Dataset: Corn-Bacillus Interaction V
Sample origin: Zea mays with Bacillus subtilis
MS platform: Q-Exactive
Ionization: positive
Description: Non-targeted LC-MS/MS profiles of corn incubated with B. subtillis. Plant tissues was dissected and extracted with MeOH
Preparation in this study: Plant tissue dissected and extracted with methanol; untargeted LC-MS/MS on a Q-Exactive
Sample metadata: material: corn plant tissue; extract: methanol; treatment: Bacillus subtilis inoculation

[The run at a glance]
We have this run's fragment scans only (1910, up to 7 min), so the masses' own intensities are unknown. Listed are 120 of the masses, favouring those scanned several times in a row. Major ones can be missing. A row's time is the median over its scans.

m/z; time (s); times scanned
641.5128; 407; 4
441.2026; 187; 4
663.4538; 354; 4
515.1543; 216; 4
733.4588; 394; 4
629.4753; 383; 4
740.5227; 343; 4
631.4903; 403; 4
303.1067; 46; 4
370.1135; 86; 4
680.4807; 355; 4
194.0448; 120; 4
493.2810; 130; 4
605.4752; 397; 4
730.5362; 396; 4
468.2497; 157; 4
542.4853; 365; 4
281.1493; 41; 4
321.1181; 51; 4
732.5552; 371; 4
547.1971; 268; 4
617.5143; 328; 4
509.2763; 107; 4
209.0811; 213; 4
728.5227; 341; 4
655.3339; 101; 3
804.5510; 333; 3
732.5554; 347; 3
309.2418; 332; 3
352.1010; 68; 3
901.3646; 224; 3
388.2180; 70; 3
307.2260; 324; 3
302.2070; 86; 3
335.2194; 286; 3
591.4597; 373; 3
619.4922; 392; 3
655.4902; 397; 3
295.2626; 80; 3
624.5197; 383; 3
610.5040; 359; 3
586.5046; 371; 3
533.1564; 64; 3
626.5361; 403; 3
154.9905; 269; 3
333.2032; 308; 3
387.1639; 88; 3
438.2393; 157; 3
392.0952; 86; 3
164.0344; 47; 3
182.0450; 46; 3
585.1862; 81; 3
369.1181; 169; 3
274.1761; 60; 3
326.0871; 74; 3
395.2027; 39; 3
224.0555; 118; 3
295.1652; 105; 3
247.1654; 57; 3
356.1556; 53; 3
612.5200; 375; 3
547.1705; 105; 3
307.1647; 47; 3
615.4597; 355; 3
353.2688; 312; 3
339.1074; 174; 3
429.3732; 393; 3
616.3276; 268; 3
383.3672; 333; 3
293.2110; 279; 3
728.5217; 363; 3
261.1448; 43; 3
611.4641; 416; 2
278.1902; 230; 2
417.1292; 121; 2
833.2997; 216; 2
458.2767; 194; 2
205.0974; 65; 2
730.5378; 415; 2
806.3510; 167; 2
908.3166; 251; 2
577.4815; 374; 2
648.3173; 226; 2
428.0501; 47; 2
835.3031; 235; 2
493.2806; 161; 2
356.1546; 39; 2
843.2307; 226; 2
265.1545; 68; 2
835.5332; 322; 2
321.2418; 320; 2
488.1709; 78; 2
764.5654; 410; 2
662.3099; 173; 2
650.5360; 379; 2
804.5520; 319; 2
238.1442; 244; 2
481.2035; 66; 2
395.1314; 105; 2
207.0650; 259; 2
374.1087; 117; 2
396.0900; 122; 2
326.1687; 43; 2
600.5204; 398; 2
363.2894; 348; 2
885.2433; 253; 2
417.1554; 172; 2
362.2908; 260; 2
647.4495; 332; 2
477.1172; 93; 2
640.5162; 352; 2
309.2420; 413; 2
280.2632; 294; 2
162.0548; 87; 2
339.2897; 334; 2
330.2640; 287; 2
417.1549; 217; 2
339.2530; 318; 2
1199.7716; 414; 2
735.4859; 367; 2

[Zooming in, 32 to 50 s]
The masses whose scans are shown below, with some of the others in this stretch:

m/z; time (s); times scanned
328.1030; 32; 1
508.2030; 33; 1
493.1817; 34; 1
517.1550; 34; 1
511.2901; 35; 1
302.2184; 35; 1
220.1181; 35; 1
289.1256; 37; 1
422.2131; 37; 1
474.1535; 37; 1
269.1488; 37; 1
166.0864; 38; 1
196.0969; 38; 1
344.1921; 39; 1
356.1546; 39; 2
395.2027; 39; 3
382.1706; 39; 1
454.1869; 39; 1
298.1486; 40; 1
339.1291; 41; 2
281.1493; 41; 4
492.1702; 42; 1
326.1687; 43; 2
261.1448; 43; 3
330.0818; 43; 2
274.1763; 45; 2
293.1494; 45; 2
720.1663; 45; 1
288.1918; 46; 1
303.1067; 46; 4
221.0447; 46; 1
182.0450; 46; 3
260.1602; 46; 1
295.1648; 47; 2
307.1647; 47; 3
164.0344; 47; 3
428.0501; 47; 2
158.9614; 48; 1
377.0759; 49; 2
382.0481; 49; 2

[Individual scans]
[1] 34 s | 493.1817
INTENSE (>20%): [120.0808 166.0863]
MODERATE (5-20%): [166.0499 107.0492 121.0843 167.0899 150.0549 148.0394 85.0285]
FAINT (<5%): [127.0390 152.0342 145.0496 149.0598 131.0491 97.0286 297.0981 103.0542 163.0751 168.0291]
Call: By mass alone: 120.0808 C8H10N+, 85.0285 C4H5O2+. Commonly read as 120.0808 (phenylalanine immonium), though other structures fit. No confident formula. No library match.

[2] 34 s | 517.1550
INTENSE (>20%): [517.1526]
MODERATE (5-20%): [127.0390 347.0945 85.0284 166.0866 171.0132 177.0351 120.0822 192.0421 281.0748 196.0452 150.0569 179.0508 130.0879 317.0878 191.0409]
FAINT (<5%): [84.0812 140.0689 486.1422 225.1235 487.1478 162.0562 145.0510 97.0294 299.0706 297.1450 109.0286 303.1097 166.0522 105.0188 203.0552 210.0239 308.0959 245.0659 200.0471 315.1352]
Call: By mass alone: 105.0188 C3H5O4+, 97.0294 C5H5O2+, 85.0284 C4H5O2+, 84.0812 C5H10N+. Commonly read as 84.0812 (lysine or pipecolate immonium), though other structures fit. No confident formula. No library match.

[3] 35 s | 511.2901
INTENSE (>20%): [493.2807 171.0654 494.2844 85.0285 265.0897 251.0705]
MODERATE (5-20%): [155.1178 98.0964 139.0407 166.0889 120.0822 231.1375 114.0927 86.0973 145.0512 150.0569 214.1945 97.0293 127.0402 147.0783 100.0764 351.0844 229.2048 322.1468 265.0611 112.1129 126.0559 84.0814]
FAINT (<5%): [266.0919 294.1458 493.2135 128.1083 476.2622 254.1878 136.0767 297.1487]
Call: Mass differences fit H2O to 493.2807. By mass alone: 126.0559 C6H8NO2+, 112.1129 C7H14N+, 100.0764 C5H10NO+, 98.0964 C6H12N+, 97.0293 C5H5O2+, 86.0973 C5H12N+, 85.0285 C4H5O2+, 84.0814 C5H10N+. No confident formula. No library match.

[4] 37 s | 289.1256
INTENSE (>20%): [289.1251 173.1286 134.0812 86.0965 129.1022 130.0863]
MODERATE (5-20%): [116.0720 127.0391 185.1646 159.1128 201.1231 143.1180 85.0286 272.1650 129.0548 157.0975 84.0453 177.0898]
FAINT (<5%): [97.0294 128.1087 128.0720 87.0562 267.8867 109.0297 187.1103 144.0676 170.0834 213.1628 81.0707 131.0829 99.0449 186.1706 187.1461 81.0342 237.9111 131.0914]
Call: By mass alone: 134.0812 C5H12NO3+, 99.0449 C5H7O2+, 97.0294 C5H5O2+, 87.0562 C3H7N2O+, 86.0965 C5H12N+, 85.0286 C4H5O2+, 84.0453 C4H6NO+, 81.0707 C6H9+. Commonly read as 86.0965 (leucine or isoleucine immonium), though other structures fit. No confident formula. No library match.

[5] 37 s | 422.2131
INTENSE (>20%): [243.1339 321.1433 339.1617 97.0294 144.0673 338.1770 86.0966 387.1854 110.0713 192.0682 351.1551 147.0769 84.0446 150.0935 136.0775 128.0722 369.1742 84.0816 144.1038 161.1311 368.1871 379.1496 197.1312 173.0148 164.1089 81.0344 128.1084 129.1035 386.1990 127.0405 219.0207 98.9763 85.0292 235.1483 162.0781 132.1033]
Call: By mass alone: 97.0294 C5H5O2+, 86.0966 C5H12N+, 85.0292 C4H5O2+, 84.0816 C5H10N+, 84.0446 C4H6NO+, 81.0344 C5H5O+. Commonly read as 86.0966 (leucine or isoleucine immonium), 84.0816 (lysine or pipecolate immonium), 84.0446 (glutamate or glutamine fragment), though other structures fit. No confident formula. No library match.

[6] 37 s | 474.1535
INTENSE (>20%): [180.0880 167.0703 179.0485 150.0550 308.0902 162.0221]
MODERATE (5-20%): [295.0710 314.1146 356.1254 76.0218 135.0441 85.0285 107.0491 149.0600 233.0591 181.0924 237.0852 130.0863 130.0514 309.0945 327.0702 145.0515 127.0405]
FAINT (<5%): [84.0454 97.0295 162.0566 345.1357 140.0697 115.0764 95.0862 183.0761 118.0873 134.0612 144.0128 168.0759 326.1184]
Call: C19H28N3O9S+; most likely C19H27N3O9S as [M+H]+. No structure assigned. Estimated probability 0.87. Likely class: Carboxylic acids and derivatives.
Chance of each structure for C19H27N3O9S [M+H]+:
12% COc1cc(C(CO)SCC(NC(=O)CCC(N)C(=O)O)C(=O)NCC(=O)O)ccc1O (in silico)
88% not listed
Fragment ions:
345.1357 C16H25O6S+
314.1146 C16H16N3O4+
295.0710 C16H11N2O4+
167.0703 C9H11O3+
162.0221 C5H8NO3S+
150.0550 C8H8NO2+
149.0600 C9H9O2+
140.0697 C7H10NO2+
135.0441 C8H7O2+
130.0863 C6H12NO2+
115.0764 C6H11O2+
107.0491 C7H7O+
97.0295 C5H5O2+
85.0285 C4H5O2+
84.0454 C4H6NO+
76.0218 C2H6NS+

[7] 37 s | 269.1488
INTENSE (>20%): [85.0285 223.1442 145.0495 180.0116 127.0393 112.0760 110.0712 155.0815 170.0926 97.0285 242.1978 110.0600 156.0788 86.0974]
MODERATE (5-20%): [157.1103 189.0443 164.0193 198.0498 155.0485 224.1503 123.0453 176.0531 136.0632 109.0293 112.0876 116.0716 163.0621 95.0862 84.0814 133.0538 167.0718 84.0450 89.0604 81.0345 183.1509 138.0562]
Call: Mass differences fit CH2O2 to 223.1442. Ranked ion formulas (unconfirmed): C13H21N2O4+, score 0.79. Top candidate: [M+H]+ of C13H20N2O4. Assuming C13H21N2O4+: peaks explained: 223.1442 C12H19N2O2+, 155.0815 C7H11N2O2+, 155.0485 C11H7O+, 145.0495 C6H9O4+, 127.0393 C6H7O3+, 116.0716 C5H10NO2+, 112.0760 C6H10NO+, 110.0600 C6H8NO+, 109.0293 C6H5O2+, 97.0285 C5H5O2+, 95.0862 C7H11+, 89.0604 C4H9O2+, 86.0974 C5H12N+, 85.0285 C4H5O2+, 84.0814 C5H10N+, 84.0450 C4H6NO+, 81.0345 C5H5O+. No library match.

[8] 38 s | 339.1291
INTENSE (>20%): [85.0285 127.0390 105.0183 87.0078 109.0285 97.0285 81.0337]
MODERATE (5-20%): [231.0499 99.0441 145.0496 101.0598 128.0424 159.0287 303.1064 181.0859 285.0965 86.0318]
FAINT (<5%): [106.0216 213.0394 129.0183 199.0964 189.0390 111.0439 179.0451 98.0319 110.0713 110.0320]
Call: C13H23O10+; most likely C13H22O10 as [M+H]+. No structure assigned. Estimated probability 0.99.
Fragment ions:
303.1064 C13H19O8+ (loss of 2 H2O)
285.0965 C13H17O7+ (loss of 3 H2O)
181.0859 C10H13O3+
159.0287 C6H7O5+
145.0496 C6H9O4+
127.0390 C6H7O3+
109.0285 C6H5O2+
105.0183 C3H5O4+
101.0598 C5H9O2+
99.0441 C5H7O2+
97.0285 C5H5O2+
87.0078 C3H3O3+
85.0285 C4H5O2+
81.0337 C5H5O+

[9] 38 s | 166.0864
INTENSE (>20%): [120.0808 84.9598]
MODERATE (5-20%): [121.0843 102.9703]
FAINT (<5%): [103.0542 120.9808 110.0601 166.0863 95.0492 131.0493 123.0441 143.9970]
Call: Likely Phenylalanine, NC(Cc1ccccc1)C(=O)O (C9H11NO2, [M+H]+). Estimated probability 0.83.
Chance of each structure for C9H11NO2 [M+H]+:
83% Phenylalanine, NC(Cc1ccccc1)C(=O)O
17% not listed
Fragment ions:
166.0863 C9H12NO2+ (precursor)
120.0808 C8H10N+ phenylalanine immonium
103.0542 C8H7+ (loss of CH5NO2)

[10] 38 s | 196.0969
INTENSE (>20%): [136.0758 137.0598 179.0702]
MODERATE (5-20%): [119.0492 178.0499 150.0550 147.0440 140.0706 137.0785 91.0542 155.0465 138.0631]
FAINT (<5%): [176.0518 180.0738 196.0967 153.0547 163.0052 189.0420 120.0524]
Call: [M+H]+ of C10H13NO3. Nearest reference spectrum Tyrosine methyl ester, COC(=O)C(N)Cc1ccc(O)cc1; the fit is partial, so an isomer is as likely. (Organic acids and derivatives > Carboxylic acids and derivatives).
Fragment ions:
196.0967 C10H14NO3+ (precursor)
179.0702 C10H11O3+ (loss of NH3)
147.0440 C9H7O2+
137.0598 C8H9O2+ (loss of C2H5NO)
136.0758 C8H10NO+ (loss of C2H4O2)
119.0492 C8H7O+ (loss of C2H7NO2)
91.0542 C7H7+

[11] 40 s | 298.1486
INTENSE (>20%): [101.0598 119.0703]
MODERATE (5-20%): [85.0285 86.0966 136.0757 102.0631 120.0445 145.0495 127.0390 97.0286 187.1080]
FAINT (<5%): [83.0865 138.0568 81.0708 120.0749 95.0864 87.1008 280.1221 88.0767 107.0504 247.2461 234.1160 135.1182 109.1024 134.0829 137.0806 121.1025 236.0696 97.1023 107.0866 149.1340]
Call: C11H24NO8+; most likely C11H20O8 as [M+NH4]+. No structure assigned. Estimated probability 0.98.
Chance of each structure for C11H20O8 [M+NH4]+:
7% COC(=O)CCCOC1OC(CO)C(O)C(O)C1O
4% O=C(O)CCCCOC1OC(CO)C(O)C(O)C1O (in silico)
89% not listed
Fragment ions:
145.0495 C6H9O4+
127.0390 C6H7O3+
119.0703 C5H11O3+
101.0598 C5H9O2+
97.0286 C5H5O2+
85.0285 C4H5O2+
83.0865 C6H11+
81.0708 C6H9+

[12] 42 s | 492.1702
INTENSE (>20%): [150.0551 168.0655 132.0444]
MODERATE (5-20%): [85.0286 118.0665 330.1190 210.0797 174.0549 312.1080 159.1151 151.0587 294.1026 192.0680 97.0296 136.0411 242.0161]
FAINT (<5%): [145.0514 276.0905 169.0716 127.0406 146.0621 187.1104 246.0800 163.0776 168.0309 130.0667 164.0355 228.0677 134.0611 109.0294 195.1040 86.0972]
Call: C20H30NO13+; most likely C20H29NO13 as [M+H]+. No structure assigned. Estimated probability 0.94.
Fragment ions:
330.1190 C14H20NO8+
312.1080 C14H18NO7+
174.0549 C10H8NO2+
168.0655 C8H10NO3+
150.0551 C8H8NO2+
132.0444 C8H6NO+
97.0296 C5H5O2+
85.0286 C4H5O2+

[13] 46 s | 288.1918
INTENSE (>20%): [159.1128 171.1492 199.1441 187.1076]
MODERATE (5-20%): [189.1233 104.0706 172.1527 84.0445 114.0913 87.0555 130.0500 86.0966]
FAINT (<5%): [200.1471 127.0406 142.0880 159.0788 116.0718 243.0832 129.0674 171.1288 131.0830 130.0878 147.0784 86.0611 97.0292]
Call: C13H26N3O4+; most likely C13H25N3O4 as [M+H]+. No structure assigned. Estimated probability 0.98.
Fragment ions:
199.1441 C10H19N2O2+ (loss of C3H7NO2)
189.1233 C8H17N2O3+ (loss of C5H9NO)
187.1076 C8H15N2O3+
171.1492 C9H19N2O+
159.1128 C7H15N2O2+
130.0500 C5H8NO3+
114.0913 C6H12NO+
104.0706 C4H10NO2+
87.0555 C3H7N2O+
86.0966 C5H12N+
84.0445 C4H6NO+

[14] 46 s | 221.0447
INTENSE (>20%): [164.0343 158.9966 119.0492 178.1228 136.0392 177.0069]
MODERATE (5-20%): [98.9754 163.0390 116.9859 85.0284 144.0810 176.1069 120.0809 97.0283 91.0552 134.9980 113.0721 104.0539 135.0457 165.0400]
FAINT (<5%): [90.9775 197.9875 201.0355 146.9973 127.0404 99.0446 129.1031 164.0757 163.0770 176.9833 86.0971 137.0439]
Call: By mass alone: 113.0721 C5H9N2O+, 91.0552 C7H7+, 85.0284 C4H5O2+. Ranked ion formulas (unconfirmed): C7H10KN4O2+, score 0.10. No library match.

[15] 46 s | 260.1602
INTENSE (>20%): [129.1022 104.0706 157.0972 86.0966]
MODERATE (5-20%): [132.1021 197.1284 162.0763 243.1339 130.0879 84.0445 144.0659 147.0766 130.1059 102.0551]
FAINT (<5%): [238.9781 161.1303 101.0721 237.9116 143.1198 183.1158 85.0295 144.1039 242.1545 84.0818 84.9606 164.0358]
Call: C11H22N3O4+; most likely C11H21N3O4 as [M+H]+. No structure assigned. Estimated probability 0.99.
Fragment ions:
243.1339 C11H19N2O4+ (loss of NH3)
197.1284 C10H17N2O2+ (loss of CH5NO2)
162.0763 C6H12NO4+ (loss of C5H10N2)
157.0972 C7H13N2O2+
147.0766 C5H11N2O3+
144.0659 C6H10NO3+
132.1021 C6H14NO2+
129.1022 C6H13N2O+
104.0706 C4H10NO2+
102.0551 C4H8NO2+
101.0721 C4H9N2O+
86.0966 C5H12N+
84.0445 C4H6NO+

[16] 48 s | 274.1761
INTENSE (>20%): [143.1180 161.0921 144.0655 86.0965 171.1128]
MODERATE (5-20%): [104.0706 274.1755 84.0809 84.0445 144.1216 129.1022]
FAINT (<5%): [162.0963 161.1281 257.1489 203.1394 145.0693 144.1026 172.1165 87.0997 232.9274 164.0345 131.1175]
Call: C12H24N3O4+; most likely C12H23N3O4 as [M+H]+. No structure assigned. Estimated probability 0.97.
Fragment ions:
274.1755 C12H24N3O4+ (precursor)
171.1128 C8H15N2O2+
161.1281 C7H17N2O2+
161.0921 C6H13N2O3+
144.0655 C6H10NO3+
143.1180 C7H15N2O+
129.1022 C6H13N2O+
104.0706 C4H10NO2+
86.0965 C5H12N+
84.0809 C5H10N+
84.0445 C4H6NO+

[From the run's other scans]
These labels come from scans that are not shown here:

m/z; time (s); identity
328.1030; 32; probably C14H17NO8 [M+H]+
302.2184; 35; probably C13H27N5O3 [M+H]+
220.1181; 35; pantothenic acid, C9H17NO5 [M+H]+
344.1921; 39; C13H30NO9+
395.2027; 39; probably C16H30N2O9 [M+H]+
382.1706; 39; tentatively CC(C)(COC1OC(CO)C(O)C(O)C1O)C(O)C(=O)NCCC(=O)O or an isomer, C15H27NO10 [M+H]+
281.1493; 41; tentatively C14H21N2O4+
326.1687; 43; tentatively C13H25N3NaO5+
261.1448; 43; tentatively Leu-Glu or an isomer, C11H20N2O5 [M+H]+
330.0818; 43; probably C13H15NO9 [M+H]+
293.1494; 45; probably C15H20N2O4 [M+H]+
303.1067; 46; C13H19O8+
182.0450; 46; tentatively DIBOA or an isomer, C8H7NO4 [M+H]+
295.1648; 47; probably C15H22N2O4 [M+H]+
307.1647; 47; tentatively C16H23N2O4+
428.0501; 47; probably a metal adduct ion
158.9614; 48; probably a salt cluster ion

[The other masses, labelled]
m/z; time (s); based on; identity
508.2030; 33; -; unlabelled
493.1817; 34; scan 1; unlabelled
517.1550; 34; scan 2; unlabelled
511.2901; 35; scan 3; unlabelled
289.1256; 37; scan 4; unlabelled
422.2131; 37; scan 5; unlabelled
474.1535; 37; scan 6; probably C19H27N3O9S [M+H]+
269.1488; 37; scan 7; unlabelled
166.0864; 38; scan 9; likely Phenylalanine, C9H11NO2 [M+H]+
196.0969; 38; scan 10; tentatively Tyrosine methyl ester or an isomer, C10H13NO3 [M+H]+
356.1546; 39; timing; probably [M+NH4]+ of the molecule that gives 339.1291 (C13H22O10)
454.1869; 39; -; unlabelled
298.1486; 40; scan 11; probably C11H20O8 [M+NH4]+
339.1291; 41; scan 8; probably C13H22O10 [M+H]+
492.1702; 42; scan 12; probably C20H29NO13 [M+H]+
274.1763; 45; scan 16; probably C12H23N3O4 [M+H]+
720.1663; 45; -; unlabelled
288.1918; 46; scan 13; probably C13H25N3O4 [M+H]+
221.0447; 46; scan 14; unlabelled
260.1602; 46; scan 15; probably C11H21N3O4 [M+H]+
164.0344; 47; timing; probably [M+H-H2O]+ of the molecule that gives 182.0450 (tentatively DIBOA or an isomer)
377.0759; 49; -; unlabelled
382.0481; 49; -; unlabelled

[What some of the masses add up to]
- At 41 s, 2 masses probably come from one molecule, C13H22O10: 339.1291 [M+H]+ and 356.1546 [M+NH4]+.
- At 46 s, 2 masses probably come from one molecule, tentatively DIBOA or an isomer (C8H7NO4): 182.0450 [M+H]+ and 164.0344 [M+H-H2O]+.